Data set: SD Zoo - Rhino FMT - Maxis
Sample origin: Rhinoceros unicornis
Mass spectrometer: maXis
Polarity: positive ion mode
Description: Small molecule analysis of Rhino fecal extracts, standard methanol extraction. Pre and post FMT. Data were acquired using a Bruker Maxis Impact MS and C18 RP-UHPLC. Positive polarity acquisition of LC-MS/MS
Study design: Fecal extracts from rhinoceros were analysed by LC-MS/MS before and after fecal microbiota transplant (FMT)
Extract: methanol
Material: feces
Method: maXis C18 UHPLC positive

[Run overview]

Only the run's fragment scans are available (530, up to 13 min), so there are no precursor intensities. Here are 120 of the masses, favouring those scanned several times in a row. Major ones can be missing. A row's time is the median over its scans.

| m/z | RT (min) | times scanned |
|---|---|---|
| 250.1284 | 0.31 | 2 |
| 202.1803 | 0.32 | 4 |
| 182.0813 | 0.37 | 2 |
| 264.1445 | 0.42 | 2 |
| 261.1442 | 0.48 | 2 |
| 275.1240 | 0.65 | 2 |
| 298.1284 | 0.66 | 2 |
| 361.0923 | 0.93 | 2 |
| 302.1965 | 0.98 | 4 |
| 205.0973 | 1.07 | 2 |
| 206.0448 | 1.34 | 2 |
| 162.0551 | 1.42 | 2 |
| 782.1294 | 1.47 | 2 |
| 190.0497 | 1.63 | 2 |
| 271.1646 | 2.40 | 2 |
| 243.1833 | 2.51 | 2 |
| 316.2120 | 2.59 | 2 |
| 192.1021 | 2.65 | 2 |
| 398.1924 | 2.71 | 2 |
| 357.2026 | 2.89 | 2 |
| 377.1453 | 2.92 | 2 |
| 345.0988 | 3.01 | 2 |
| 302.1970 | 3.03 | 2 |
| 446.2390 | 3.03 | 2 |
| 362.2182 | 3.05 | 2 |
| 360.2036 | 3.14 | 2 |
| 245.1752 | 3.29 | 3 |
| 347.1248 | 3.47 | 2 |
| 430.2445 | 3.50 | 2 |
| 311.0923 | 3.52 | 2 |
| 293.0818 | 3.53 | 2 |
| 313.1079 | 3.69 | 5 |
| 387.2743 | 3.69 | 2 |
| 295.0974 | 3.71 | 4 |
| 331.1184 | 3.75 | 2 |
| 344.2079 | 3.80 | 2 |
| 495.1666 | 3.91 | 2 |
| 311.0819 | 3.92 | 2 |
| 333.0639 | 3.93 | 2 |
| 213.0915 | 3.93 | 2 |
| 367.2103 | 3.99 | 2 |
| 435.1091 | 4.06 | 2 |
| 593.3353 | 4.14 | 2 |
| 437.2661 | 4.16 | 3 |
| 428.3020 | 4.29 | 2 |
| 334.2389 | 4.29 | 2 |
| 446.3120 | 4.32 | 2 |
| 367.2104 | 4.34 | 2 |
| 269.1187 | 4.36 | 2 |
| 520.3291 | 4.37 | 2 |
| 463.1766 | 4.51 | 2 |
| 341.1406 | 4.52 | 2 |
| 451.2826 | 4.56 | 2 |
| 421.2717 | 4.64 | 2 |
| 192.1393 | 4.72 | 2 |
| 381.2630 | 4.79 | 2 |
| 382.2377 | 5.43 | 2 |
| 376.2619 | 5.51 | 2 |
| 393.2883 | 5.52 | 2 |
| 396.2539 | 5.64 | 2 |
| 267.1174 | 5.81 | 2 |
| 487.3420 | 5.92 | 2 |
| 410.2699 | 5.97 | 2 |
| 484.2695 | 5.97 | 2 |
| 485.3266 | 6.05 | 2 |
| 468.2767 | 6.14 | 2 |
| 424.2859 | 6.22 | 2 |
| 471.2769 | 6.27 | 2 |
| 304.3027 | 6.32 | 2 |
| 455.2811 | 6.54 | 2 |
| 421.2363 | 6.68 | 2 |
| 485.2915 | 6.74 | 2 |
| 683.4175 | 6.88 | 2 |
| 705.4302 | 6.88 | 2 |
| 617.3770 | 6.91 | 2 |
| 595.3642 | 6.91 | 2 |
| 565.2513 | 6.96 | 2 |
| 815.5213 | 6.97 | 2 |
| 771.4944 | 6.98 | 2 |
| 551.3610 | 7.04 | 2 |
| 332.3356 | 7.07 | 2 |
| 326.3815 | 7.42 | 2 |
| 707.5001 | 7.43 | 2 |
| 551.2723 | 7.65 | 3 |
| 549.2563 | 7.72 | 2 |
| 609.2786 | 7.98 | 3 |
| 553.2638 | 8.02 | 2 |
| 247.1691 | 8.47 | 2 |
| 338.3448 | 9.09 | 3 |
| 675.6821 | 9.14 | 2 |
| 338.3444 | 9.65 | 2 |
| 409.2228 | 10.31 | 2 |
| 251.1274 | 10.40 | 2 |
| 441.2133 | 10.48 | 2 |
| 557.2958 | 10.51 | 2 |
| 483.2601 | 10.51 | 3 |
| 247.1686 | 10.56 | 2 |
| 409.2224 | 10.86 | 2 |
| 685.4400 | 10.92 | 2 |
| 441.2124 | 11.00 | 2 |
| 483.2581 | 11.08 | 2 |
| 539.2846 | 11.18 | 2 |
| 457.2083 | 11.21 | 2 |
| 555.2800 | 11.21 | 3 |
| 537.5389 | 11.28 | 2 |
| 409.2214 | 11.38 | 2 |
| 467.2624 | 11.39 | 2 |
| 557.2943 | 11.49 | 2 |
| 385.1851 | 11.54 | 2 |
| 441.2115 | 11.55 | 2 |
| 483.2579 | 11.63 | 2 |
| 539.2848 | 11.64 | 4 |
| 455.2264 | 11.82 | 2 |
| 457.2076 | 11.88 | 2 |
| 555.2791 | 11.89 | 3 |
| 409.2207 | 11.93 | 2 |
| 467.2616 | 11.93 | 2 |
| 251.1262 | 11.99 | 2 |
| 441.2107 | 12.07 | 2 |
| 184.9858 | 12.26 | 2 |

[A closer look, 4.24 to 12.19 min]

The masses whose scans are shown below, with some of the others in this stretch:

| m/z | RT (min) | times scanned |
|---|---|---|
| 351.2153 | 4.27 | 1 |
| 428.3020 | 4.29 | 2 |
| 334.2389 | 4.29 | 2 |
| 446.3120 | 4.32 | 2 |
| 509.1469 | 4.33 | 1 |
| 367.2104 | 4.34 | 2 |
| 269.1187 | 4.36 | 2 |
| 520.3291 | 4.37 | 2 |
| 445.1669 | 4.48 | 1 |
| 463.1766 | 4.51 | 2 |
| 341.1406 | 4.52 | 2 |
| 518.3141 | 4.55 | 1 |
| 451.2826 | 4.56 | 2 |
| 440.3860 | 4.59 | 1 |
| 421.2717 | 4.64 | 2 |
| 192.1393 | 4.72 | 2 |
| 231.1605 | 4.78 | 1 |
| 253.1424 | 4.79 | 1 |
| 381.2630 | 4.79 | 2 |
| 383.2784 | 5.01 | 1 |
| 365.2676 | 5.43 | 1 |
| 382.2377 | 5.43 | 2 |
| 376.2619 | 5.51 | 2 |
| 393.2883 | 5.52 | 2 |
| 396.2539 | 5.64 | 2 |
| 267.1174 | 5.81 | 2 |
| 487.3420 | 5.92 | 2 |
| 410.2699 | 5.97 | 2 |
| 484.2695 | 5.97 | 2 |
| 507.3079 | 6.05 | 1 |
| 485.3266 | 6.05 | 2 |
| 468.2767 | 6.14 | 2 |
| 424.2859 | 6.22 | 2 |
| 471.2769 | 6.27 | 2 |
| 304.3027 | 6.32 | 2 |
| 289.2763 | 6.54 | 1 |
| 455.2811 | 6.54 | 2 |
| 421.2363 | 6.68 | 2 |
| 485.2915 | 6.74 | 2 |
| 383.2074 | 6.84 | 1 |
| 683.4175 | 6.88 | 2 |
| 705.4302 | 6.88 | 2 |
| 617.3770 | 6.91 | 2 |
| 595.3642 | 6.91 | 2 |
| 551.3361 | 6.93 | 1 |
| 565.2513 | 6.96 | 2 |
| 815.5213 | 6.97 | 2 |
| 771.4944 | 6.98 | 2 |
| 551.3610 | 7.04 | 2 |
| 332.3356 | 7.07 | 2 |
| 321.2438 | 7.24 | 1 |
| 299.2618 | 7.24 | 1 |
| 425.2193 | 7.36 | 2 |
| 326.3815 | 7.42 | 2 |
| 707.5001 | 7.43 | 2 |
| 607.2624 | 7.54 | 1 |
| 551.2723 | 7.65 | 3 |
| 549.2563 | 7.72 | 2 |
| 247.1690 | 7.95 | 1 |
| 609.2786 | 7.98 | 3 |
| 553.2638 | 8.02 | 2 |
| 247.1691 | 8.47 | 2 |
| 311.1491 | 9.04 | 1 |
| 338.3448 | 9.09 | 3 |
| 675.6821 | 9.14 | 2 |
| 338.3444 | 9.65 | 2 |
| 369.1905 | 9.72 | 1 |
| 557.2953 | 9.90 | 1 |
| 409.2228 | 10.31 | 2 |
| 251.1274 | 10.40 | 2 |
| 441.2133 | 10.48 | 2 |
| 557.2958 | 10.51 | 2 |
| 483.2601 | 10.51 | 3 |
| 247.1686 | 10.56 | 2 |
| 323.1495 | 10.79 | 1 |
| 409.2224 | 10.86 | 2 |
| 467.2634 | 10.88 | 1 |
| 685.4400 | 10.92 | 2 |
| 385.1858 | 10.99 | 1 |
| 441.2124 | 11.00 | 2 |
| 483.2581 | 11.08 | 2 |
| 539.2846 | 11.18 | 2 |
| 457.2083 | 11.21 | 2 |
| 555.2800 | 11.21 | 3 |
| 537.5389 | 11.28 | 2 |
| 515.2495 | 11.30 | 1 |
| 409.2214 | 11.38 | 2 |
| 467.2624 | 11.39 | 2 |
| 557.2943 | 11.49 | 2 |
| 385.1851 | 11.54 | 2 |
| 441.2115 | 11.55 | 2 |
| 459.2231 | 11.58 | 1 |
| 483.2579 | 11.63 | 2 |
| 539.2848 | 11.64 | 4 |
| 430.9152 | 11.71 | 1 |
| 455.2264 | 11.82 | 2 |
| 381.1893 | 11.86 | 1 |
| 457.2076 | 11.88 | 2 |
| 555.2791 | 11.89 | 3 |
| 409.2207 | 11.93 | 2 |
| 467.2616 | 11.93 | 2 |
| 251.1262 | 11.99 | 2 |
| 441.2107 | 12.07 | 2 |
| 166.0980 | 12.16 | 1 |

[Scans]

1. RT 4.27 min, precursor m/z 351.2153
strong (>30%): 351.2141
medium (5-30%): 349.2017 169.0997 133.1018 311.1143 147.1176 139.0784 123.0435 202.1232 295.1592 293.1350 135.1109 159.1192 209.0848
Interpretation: Fragments with one fitting formula: 147.1176 C11H15+, 133.1018 C10H13+.

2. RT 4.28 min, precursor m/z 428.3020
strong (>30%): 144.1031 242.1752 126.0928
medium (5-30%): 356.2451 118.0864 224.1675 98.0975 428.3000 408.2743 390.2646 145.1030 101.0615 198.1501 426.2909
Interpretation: Best ion formula, uncertain: C23H42NO6+.
Peaks: m/z 428.3000 C23H42NO6+ precursor; m/z 356.2451 C19H34NO5+ (loss of C4H8O); m/z 242.1752 C13H24NO3+; m/z 198.1501 C11H20NO2+; m/z 145.1030 C11H13+; m/z 144.1031 C7H14NO2+; m/z 126.0928 C7H12NO+; m/z 118.0864 C5H12NO2+; m/z 98.0975 C6H12N+

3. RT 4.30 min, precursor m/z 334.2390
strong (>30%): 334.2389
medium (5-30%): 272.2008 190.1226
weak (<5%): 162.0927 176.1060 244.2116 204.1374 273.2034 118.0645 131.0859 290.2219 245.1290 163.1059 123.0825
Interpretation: C20H32NO3+; most likely C20H31NO3 as [M+H]+. No structure assigned.
Peaks: m/z 334.2389 C20H32NO3+ precursor; m/z 272.2008 C18H26NO+ (loss of C2H6O2); m/z 204.1374 C13H18NO+; m/z 190.1226 C12H16NO+; m/z 162.0927 C10H12NO+; m/z 131.0859 C10H11+; m/z 118.0645 C8H8N+

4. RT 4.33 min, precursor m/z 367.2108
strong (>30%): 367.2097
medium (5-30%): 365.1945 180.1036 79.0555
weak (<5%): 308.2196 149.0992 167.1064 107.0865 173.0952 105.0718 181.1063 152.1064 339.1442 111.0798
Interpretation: Best ion formula, uncertain: C18H32NaO6+. This scan alone may not settle the call.

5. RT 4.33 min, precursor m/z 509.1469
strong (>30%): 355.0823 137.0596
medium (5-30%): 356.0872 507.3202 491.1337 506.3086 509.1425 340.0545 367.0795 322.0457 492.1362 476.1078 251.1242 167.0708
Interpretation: C27H25O10+; most likely C27H24O10 as [M+H]+. No structure assigned.
Peaks: m/z 509.1425 C27H25O10+ precursor; m/z 491.1337 C27H23O9+ (loss of H2O); m/z 355.0823 C19H15O7+; m/z 167.0708 C9H11O3+; m/z 137.0596 C8H9O2+
Ranked candidates for C27H24O10 [M+H]+: COc1cc(C2c3c(cc(OC)c(O)c3OC)-c3oc4cc(O)cc(O)c4c(=O)c3C2CO)ccc1O, p=0.14; none of these, p=0.86

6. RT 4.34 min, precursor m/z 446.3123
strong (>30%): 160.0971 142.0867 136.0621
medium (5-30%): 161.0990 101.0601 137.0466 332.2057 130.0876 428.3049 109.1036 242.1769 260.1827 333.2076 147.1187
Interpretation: Candidate ion formulas, none certain: C23H44NO7+, score 0.86. The first would be C23H43NO7 as [M+H]+. Under C23H44NO7+: assigned ions: 428.3049 C23H42NO6+, 333.2076 C20H29O4+, 332.2057 C16H30NO6+, 242.1769 C13H24NO3+, 160.0971 C7H14NO3+, 147.1187 C11H15+, 142.0867 C7H12NO2+, 136.0621 C4H10NO4+, 130.0876 C6H12NO2+, 101.0601 C5H9O2+.

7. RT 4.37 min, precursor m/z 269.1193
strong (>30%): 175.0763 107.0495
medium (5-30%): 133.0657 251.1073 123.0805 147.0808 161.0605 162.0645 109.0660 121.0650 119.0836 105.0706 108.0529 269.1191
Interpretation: Best ion formula, uncertain: C17H17O3+.
Peaks: m/z 269.1191 C17H17O3+ precursor; m/z 251.1073 C17H15O2+ (loss of H2O); m/z 175.0763 C11H11O2+ (loss of C6H6O); m/z 161.0605 C10H9O2+; m/z 147.0808 C10H11O+; m/z 133.0657 C9H9O+; m/z 123.0805 C8H11O+; m/z 121.0650 C8H9O+; m/z 109.0660 C7H9O+; m/z 107.0495 C7H7O+; m/z 105.0706 C8H9+
Ranked candidates for C17H18O4 [M+H-H2O]+: Diphenolic acid, CC(CCC(=O)O)(c1ccc(O)cc1)c1ccc(O)cc1, p=0.10; none of these, p=0.90

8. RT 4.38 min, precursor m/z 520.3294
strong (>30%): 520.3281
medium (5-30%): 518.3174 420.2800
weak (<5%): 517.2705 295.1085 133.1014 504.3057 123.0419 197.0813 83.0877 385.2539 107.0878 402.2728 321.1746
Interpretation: Fragments with one fitting formula: 133.1014 C10H13+.

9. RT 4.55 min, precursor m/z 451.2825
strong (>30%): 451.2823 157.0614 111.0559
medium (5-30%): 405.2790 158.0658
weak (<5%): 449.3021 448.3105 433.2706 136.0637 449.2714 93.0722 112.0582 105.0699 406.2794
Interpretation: Best ion formula, uncertain: C24H39N2O6+. This scan alone may not settle the call.
Peaks: m/z 451.2823 C24H39N2O6+ precursor; m/z 433.2706 C24H37N2O5+ (loss of H2O); m/z 405.2790 C23H37N2O4+ (loss of CH2O2); m/z 157.0614 C6H9N2O3+; m/z 111.0559 C5H7N2O+

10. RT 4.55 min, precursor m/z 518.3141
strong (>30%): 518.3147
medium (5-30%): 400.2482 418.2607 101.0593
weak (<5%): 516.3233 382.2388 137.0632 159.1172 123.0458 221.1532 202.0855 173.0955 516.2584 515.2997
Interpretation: Fragments with one fitting formula: 159.1172 C12H15+, 123.0458 C7H7O2+.

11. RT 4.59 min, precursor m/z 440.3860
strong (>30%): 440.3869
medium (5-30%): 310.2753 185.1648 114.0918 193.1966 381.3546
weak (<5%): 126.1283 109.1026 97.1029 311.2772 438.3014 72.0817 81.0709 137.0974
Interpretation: Best ion formula, uncertain: C25H50N3O3+.
Peaks: m/z 440.3869 C25H50N3O3+ precursor; m/z 310.2753 C19H36NO2+; m/z 193.1966 C14H25+; m/z 185.1648 C10H21N2O+; m/z 137.0974 C9H13O+; m/z 126.1283 C8H16N+; m/z 114.0918 C6H12NO+; m/z 109.1026 C8H13+; m/z 81.0709 C6H9+; m/z 72.0817 C4H10N+

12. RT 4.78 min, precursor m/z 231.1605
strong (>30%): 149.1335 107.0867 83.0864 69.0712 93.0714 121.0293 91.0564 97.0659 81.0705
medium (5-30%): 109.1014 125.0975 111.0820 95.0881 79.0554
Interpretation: Formula C12H22O4, ion [M+H]+. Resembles Dodecanedioic acid (O=C(O)CCCCCCCCCCC(=O)O) but not peak for peak; possibly an isomer. In shorthand, FA 12:1;O2. Chain isomers are possible. Class: Fatty Acyls.
Peaks: m/z 149.1335 C11H17+; m/z 125.0975 C8H13O+; m/z 111.0820 C7H11O+; m/z 109.1014 C8H13+; m/z 107.0867 C8H11+; m/z 97.0659 C6H9O+; m/z 93.0714 C7H9+; m/z 83.0864 C6H11+; m/z 81.0705 C6H9+; m/z 79.0554 C6H7+; m/z 69.0712 C5H9+

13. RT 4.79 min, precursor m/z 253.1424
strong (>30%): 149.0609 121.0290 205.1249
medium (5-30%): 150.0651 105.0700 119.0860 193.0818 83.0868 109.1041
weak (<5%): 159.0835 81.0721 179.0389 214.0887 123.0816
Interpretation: Comes out with scan 12, and together they fit one molecule, C12H22O4, as [M+H]+ there and [M+Na]+ here. That would make the ion C12H22NaO4+.

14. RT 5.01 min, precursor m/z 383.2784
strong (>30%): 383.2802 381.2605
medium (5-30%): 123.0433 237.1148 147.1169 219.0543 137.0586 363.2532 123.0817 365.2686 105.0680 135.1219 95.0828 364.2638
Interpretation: Neutral losses: H2O to 365.2686. Fragments with one fitting formula: 123.0817 C8H11O+.

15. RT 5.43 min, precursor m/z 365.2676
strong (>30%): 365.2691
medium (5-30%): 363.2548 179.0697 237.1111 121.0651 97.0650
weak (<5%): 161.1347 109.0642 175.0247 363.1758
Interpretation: Candidate ion formulas, none certain: C22H37O4+, score 0.58. Under C22H37O4+: fragment formulas: 237.1111 C13H17O4+, 179.0697 C10H11O3+, 121.0651 C8H9O+, 109.0642 C7H9O+, 97.0650 C6H9O+.

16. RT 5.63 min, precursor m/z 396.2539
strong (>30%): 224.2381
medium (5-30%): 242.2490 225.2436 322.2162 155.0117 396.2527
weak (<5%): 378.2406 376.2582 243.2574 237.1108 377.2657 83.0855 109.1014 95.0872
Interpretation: C18H39NO6P+; most likely C18H38NO6P as [M+H]+. No structure assigned.
Peaks: m/z 396.2527 C18H39NO6P+ precursor; m/z 378.2406 C18H37NO5P+ (loss of H2O); m/z 322.2162 C15H33NO4P+ (loss of C3H6O2); m/z 242.2490 C15H32NO+; m/z 224.2381 C15H30N+; m/z 155.0117 C3H8O5P+

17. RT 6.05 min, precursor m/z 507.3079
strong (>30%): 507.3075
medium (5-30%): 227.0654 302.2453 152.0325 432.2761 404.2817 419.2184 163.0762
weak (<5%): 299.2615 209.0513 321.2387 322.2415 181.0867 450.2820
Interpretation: C25H44N2NaO7+; most likely C25H44N2O7 as [M+Na]+. No structure assigned. This scan alone may not settle the call.
Peaks: m/z 507.3075 C25H44N2NaO7+ precursor; m/z 450.2820 C23H41NNaO6+ (loss of C2H3NO); m/z 419.2184 C20H32N2NaO6+ (loss of C5H12O); m/z 302.2453 C18H33NNaO+; m/z 181.0867 C10H13O3+; m/z 163.0762 C10H11O2+; m/z 152.0325 C5H7NNaO3+
Ranked candidates for C25H44N2O7 [M+Na]+: O=CCCCCCCCCCCCCCCCCC(=O)NC(CCC(=O)NCC(=O)O)C(=O)O, p=0.35; none of these, p=0.65

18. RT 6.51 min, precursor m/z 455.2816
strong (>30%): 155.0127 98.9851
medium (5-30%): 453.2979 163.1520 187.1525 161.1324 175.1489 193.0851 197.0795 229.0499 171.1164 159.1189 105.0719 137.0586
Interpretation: Best ion formula, uncertain: C21H44O8P+. This scan alone may not settle the call.

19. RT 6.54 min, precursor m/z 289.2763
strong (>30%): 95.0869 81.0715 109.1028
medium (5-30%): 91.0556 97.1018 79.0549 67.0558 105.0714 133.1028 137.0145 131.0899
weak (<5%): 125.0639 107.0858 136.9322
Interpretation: Fragments with one fitting formula: 81.0715 C6H9+, 79.0549 C6H7+, 67.0558 C5H7+. Candidate ion formulas, none certain: C17H37O3+, score 0.41.

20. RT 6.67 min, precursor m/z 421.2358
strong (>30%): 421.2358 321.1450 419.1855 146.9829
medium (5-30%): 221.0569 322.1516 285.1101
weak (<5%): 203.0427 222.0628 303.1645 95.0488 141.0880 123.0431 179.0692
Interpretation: Likely Tri(butoxyethyl)phosphate, CCCCOCCOP(=O)(OCCOCCCC)OCCOCCCC or a close isomer (C18H39O7P, [M+Na]+). Class: Organic phosphoric acids and derivatives. This scan alone may not settle the call.
Peaks: m/z 421.2358 C18H39NaO7P+ precursor; m/z 321.1450 C12H27NaO6P+; m/z 285.1101 C10H22O7P+; m/z 146.9829 C2H5NaO4P+; m/z 141.0880 C6H14NaO2+; m/z 95.0488 C6H7O+
Ranked candidates for C18H39O7P [M+Na]+: Tri(butoxyethyl)phosphate, CCCCOCCOP(=O)(OCCOCCCC)OCCOCCCC, p=0.39; none of these, p=0.61

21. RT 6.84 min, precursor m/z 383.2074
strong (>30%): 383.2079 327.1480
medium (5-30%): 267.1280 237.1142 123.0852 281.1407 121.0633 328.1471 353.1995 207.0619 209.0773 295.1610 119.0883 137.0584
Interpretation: Best ion formula, uncertain: C18H32NaO7+. This scan alone may not settle the call.

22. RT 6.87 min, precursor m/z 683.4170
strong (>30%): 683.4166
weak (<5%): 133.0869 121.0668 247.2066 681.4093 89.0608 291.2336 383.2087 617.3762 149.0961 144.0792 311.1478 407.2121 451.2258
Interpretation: Fragments with one fitting formula: 89.0608 C4H9O2+. Commonly read as 89.0608 (polyethylene glycol unit), though other structures fit.

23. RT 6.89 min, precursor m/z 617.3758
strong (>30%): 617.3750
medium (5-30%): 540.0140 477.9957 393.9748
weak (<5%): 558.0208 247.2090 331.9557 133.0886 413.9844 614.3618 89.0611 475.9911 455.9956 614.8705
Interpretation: Fragments with one fitting formula: 89.0611 C4H9O2+. Commonly read as 89.0611 (polyethylene glycol unit), though other structures fit.

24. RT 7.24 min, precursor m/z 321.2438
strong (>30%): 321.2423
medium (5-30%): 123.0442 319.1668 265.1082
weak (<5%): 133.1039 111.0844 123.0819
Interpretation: Best ion formula, uncertain: C20H33O3+.

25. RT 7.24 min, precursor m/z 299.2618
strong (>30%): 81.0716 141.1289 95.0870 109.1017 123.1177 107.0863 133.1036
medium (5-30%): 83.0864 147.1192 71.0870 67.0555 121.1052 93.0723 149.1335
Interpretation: Composition C18H35O3+; not identified further. Class: Fatty Acyls.
Peaks: m/z 149.1335 C11H17+; m/z 141.1289 C9H17O+; m/z 123.1177 C9H15+; m/z 109.1017 C8H13+; m/z 107.0863 C8H11+; m/z 95.0870 C7H11+; m/z 83.0864 C6H11+; m/z 71.0870 C5H11+; m/z 67.0555 C5H7+

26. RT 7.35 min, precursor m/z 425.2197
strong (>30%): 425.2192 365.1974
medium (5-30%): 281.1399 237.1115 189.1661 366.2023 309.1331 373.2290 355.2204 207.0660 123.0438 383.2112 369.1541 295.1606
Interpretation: Neutral losses: C2H2O to 383.2112, C2H4O2 to 365.1974.

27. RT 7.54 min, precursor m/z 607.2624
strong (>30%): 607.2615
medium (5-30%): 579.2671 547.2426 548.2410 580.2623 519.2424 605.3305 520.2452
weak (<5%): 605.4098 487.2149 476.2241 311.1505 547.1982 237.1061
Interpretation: Neutral losses: CO to 579.2671, C2H4O2 to 547.2426. Candidate ion formulas, none certain: C31H40N2NaO9+, score 0.49; C28H39N4O11+, score 0.15.

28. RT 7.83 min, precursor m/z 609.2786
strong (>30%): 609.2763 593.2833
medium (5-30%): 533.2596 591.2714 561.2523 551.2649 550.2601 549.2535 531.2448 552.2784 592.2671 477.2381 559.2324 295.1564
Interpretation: Best ion formula, uncertain: C23H41N6O13+. This spectrum alone may not be enough to confirm it.
Peaks: m/z 609.2763 C23H41N6O13+ precursor; m/z 561.2523 C22H37N6O11+ (loss of CH4O2); m/z 551.2649 C21H39N6O11+ (loss of C2H2O2); m/z 549.2535 C21H37N6O11+ (loss of C2H4O2); m/z 533.2596 C21H37N6O10+ (loss of C2H4O3); m/z 531.2448 C21H35N6O10+ (loss of C2H6O3)

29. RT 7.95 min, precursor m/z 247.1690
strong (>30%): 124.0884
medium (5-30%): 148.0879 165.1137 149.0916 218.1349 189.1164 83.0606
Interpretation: Best ion formula, uncertain: C12H19N6+.
Peaks: m/z 165.1137 C8H13N4+ (loss of C4H6N2); m/z 148.0879 C8H10N3+ (loss of C4H9N3); m/z 124.0884 C6H10N3+; m/z 83.0606 C4H7N2+

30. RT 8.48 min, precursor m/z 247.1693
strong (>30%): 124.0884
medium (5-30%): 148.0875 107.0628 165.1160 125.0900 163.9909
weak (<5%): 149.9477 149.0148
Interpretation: Possibly a dimer of the ion at 124.0884. Candidate ion formulas, none certain: C16H23O2+, score 0.65.

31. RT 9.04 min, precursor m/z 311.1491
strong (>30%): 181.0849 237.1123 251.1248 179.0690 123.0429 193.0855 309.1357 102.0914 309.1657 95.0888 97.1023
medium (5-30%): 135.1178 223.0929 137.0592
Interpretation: Best ion formula, uncertain: C14H24NaO6+. This scan alone may not settle the call.
Peaks: m/z 251.1248 C12H20NaO4+ (loss of C2H4O2); m/z 181.0849 C8H14NaO3+; m/z 179.0690 C8H12NaO3+; m/z 137.0592 C8H9O2+; m/z 135.1178 C10H15+; m/z 123.0429 C5H8NaO2+; m/z 97.1023 C7H13+

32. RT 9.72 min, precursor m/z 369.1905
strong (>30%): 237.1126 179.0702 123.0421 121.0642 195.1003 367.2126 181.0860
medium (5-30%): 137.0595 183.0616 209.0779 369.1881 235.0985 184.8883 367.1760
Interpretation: Best ion formula, uncertain: C17H30NaO7+. Another ion of the same compound would help confirm this.
Peaks: m/z 369.1881 C17H30NaO7+ precursor; m/z 209.0779 C9H14NaO4+; m/z 195.1003 C9H16NaO3+; m/z 181.0860 C10H13O3+; m/z 179.0702 C10H11O3+; m/z 137.0595 C8H9O2+; m/z 123.0421 C5H8NaO2+; m/z 121.0642 C8H9O+

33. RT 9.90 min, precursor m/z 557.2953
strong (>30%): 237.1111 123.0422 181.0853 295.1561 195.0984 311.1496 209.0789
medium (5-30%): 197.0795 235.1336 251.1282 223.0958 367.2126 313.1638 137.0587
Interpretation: Candidate ion formulas, none certain: C26H46NaO11+, score 0.11.

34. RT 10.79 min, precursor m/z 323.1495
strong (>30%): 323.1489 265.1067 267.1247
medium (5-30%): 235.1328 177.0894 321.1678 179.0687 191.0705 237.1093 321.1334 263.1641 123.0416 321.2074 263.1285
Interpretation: Best ion formula, uncertain: C15H24NaO6+. This spectrum alone may not be enough to confirm it.
Peaks: m/z 323.1489 C15H24NaO6+ precursor; m/z 267.1247 C14H19O5+; m/z 237.1093 C11H18NaO4+ (loss of C4H6O2); m/z 179.0687 C8H12NaO3+; m/z 177.0894 C9H14NaO2+; m/z 123.0416 C5H8NaO2+

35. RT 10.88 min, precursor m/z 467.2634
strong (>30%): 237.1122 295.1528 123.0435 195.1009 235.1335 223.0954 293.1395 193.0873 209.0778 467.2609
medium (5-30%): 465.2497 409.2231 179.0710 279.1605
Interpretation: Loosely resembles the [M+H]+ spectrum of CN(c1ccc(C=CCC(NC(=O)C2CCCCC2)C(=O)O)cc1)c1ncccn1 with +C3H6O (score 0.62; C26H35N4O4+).

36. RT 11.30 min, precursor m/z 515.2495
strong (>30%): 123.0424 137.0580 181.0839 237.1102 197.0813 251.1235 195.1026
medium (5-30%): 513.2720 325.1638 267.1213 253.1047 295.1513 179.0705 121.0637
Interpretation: Best ion formula, uncertain: C23H40NaO11+. This scan alone may not settle the call.
Peaks: m/z 295.1513 C14H24NaO5+; m/z 267.1213 C12H20NaO5+; m/z 253.1047 C11H18NaO5+; m/z 237.1102 C11H18NaO4+; m/z 197.0813 C10H13O4+; m/z 195.1026 C11H15O3+; m/z 181.0839 C8H14NaO3+; m/z 179.0705 C10H11O3+; m/z 137.0580 C6H10NaO2+; m/z 123.0424 C5H8NaO2+; m/z 121.0637 C6H10NaO+

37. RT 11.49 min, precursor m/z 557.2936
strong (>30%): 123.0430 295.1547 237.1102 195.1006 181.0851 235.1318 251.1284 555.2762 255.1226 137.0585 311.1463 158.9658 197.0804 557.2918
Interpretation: Candidate ion formulas, none certain: C26H46NaO11+, score 0.10.

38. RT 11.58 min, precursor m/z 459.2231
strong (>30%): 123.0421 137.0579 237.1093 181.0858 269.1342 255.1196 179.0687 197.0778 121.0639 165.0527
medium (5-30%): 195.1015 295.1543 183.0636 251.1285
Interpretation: Best ion formula, uncertain: C20H36NaO10+. Another ion of the same compound would help confirm this.
Peaks: m/z 295.1543 C14H24NaO5+; m/z 255.1196 C11H20NaO5+; m/z 251.1285 C14H19O4+; m/z 237.1093 C11H18NaO4+; m/z 197.0778 C8H14NaO4+; m/z 183.0636 C7H12NaO4+; m/z 181.0858 C10H13O3+; m/z 179.0687 C8H12NaO3+; m/z 165.0527 C7H10NaO3+; m/z 137.0579 C6H10NaO2+; m/z 123.0421 C5H8NaO2+

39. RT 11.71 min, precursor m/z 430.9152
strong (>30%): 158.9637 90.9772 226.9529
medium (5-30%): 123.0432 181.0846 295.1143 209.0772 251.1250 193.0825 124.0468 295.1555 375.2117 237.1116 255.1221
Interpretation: Reads as salt cluster ion. This scan alone may not settle the call.

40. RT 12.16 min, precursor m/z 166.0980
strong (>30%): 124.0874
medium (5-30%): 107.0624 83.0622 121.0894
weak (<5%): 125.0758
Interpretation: C8H12N3O+; most likely C8H11N3O as [M+H]+. No structure assigned.
Peaks: m/z 124.0874 C6H10N3+ (loss of C2H2O)
Ranked candidates for C8H11N3O [M+H]+: CC(=O)Nc1nc(N)ccc1C (in silico), p=0.09; CC(=O)Nc1ccc(C)c(N)n1 (in silico), p=0.05; CC(=O)Nc1cc(C)cc(N)n1 (in silico), p=0.03; none of these, p=0.83

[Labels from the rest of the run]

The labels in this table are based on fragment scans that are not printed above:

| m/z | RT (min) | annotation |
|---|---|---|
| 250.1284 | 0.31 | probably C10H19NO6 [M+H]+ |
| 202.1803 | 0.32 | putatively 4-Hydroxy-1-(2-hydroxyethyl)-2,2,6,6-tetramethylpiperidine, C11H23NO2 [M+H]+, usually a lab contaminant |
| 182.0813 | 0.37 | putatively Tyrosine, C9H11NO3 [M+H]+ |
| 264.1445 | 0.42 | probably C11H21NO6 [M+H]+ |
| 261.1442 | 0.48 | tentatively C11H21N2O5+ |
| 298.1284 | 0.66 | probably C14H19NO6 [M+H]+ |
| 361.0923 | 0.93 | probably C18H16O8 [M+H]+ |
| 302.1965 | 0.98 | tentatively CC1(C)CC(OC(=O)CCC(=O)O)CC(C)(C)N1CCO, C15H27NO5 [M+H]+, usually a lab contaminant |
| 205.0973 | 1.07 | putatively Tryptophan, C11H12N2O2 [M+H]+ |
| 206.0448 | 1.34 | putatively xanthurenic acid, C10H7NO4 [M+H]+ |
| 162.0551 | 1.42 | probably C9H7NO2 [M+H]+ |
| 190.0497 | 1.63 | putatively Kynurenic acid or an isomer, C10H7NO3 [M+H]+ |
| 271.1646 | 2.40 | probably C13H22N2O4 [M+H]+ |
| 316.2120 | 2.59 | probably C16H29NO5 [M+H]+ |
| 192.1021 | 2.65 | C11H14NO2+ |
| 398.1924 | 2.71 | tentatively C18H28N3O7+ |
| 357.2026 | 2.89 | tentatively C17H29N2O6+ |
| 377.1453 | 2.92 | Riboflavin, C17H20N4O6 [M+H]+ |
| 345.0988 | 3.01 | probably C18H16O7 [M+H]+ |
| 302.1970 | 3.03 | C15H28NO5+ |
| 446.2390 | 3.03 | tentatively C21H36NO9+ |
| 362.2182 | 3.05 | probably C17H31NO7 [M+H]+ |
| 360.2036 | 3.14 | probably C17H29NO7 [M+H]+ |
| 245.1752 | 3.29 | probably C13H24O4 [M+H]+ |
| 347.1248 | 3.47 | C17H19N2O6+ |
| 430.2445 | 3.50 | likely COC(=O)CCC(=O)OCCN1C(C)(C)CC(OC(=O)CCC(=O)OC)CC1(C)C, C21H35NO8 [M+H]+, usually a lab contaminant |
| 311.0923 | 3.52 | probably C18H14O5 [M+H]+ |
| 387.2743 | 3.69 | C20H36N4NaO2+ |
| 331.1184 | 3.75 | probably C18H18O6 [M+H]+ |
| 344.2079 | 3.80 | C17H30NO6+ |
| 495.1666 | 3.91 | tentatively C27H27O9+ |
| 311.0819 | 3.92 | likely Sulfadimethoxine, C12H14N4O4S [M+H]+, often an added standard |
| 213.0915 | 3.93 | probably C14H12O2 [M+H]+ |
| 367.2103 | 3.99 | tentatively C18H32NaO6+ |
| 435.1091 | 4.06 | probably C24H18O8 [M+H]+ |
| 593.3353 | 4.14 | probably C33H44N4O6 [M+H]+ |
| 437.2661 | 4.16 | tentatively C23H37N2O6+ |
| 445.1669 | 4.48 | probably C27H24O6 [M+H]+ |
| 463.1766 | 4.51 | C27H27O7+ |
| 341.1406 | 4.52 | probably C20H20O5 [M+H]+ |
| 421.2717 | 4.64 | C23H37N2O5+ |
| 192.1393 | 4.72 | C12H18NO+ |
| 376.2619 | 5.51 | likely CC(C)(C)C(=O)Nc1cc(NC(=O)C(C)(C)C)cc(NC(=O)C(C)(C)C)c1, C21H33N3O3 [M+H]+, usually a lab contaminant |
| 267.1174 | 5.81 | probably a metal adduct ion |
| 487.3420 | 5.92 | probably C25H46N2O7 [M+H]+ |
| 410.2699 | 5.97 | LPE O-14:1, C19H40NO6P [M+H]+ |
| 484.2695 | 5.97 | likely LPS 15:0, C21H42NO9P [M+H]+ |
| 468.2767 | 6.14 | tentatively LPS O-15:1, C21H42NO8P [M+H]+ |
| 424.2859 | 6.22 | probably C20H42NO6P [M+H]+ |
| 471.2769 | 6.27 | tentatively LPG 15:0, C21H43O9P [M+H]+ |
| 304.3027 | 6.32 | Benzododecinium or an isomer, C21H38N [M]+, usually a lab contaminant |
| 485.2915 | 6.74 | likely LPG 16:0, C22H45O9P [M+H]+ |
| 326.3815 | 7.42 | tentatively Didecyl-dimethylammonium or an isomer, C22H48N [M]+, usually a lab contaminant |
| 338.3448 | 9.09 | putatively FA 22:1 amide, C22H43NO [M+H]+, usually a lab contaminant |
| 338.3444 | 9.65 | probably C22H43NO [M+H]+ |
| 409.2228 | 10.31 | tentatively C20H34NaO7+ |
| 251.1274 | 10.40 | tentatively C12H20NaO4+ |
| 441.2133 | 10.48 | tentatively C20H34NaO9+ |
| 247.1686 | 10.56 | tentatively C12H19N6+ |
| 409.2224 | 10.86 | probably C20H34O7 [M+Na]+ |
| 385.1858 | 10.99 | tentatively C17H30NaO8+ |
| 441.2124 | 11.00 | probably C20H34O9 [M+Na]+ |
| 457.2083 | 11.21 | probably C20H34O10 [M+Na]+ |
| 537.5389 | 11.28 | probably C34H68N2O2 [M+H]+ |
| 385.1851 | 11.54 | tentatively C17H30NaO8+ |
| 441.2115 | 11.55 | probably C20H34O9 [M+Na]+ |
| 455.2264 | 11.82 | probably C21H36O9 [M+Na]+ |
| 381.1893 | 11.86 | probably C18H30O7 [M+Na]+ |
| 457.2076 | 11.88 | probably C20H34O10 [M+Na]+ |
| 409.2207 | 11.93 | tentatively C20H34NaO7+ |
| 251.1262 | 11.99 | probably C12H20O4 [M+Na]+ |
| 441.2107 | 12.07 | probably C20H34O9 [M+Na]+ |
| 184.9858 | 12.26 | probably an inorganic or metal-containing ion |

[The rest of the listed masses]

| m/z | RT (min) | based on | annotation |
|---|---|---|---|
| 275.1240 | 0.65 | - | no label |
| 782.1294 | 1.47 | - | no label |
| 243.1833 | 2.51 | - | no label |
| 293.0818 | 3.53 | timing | probably [M+H-H2O]+ of the molecule that gives 311.0923 (C18H14O5) |
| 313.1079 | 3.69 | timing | probably [M+H-H2O]+ of the molecule that gives 331.1184 (C18H18O6) |
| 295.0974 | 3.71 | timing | probably [M+H-2H2O]+ of the molecule that gives 331.1184 (C18H18O6) |
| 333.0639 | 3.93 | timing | probably [M+Na]+ of the molecule that gives 311.0819 (likely Sulfadimethoxine), often an added standard |
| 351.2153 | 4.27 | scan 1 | no label |
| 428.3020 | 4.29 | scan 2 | tentatively C23H42NO6+ |
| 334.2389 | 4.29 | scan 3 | probably C20H31NO3 [M+H]+ |
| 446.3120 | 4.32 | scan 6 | no label |
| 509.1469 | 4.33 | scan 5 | probably C27H24O10 [M+H]+ |
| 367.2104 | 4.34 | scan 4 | tentatively C18H32NaO6+ |
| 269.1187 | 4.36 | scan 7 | tentatively C17H17O3+ |
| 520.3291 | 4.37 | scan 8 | no label |
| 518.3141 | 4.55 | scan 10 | no label |
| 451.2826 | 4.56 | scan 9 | tentatively C24H39N2O6+ |
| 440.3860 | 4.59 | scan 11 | tentatively C25H50N3O3+ |
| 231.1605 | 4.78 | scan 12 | tentatively Dodecanedioic acid or an isomer, C12H22O4 [M+H]+ |
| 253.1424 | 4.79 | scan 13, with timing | probably [M+Na]+ of the molecule that gives 231.1605 (tentatively Dodecanedioic acid or an isomer) |
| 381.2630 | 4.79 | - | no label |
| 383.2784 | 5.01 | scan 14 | no label |
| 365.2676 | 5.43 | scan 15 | no label |
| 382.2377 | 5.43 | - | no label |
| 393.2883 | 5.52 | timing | probably [M+NH4]+ of the molecule that gives 376.2619 (C21H33N3O3), usually a lab contaminant |
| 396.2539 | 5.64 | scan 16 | probably C18H38NO6P [M+H]+ |
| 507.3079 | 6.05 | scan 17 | probably C25H44N2O7 [M+Na]+ |
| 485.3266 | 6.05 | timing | probably [M+H]+ of the molecule that gives 507.3079 (C25H44N2O7) |
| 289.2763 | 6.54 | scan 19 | no label |
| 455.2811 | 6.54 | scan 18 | tentatively C21H44O8P+ |
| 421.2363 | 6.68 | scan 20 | likely Tri(butoxyethyl)phosphate or an isomer, C18H39O7P [M+Na]+, usually a lab contaminant |
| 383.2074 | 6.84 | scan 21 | tentatively C18H32NaO7+ |
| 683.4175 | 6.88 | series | probably an ethoxylated polymer, one of a series 44.026 Da apart in neutral mass |
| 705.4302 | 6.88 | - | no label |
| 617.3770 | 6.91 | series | probably an ethoxylated polymer, one of a series 44.026 Da apart in neutral mass |
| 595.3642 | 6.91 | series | probably an ethoxylated polymer, one of a series 44.026 Da apart in neutral mass |
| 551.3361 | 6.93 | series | probably an ethoxylated polymer, one of a series 44.026 Da apart in neutral mass |
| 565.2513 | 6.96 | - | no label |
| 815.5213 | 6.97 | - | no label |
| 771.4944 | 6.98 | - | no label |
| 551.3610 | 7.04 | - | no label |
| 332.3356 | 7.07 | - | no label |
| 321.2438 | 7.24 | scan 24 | tentatively C20H33O3+ |
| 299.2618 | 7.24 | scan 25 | C18H35O3+ |
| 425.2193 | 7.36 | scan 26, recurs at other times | no label (perhaps background, or a peak's tail) |
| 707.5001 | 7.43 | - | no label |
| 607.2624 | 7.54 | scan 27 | no label |
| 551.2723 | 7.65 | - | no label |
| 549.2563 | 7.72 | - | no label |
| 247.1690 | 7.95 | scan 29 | tentatively C12H19N6+ |
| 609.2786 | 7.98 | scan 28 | tentatively C23H41N6O13+ |
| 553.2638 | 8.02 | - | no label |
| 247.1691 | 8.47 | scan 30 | no label |
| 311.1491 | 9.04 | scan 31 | tentatively C14H24NaO6+ |
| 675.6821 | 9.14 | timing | probably [2M+H]+ of the molecule that gives 338.3448 (putatively FA 22:1 amide), usually a lab contaminant |
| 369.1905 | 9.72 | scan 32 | tentatively C17H30NaO7+ |
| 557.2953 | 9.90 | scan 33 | no label |
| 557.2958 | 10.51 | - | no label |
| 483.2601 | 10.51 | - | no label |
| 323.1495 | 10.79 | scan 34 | tentatively C15H24NaO6+ |
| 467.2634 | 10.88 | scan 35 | no label |
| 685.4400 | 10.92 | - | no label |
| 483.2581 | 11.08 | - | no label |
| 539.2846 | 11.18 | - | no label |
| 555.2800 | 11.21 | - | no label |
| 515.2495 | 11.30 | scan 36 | tentatively C23H40NaO11+ |
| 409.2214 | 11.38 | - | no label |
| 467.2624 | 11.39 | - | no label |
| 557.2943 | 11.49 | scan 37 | no label |
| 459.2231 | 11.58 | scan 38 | tentatively C20H36NaO10+ |
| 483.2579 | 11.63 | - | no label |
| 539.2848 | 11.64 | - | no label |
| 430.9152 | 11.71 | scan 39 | probably a salt cluster ion |
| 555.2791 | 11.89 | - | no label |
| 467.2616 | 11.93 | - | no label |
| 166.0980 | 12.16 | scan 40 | probably C8H11N3O [M+H]+ |

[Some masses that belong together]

- At 3.52 min, 2 masses probably come from one molecule, C18H14O5: 311.0923 [M+H]+ and 293.0818 [M+H-H2O]+.
- At 3.75 min, 3 masses probably come from one molecule, C18H18O6: 331.1184 [M+H]+, 313.1079 [M+H-H2O]+ and 295.0974 [M+H-2H2O]+.
- At 3.92 min, 2 masses probably come from one molecule, likely Sulfadimethoxine (C12H14N4O4S), often an added standard: 311.0819 [M+H]+ and 333.0639 [M+Na]+.
- At 4.78 min, 2 masses probably come from one molecule, tentatively Dodecanedioic acid or an isomer (C12H22O4): 231.1605 [M+H]+ and 253.1424 [M+Na]+.
- At 5.51 min, 2 masses probably come from one molecule, likely CC(C)(C)C(=O)Nc1cc(NC(=O)C(C)(C)C)cc(NC(=O)C(C)(C)C)c1 (C21H33N3O3), usually a lab contaminant: 376.2619 [M+H]+ and 393.2883 [M+NH4]+.
- At 6.05 min, 2 masses probably come from one molecule, C25H44N2O7: 507.3079 [M+Na]+ and 485.3266 [M+H]+.
- At 9.09 min, 2 masses probably come from one molecule, putatively FA 22:1 amide (C22H43NO), usually a lab contaminant: 338.3448 [M+H]+ and 675.6821 [2M+H]+.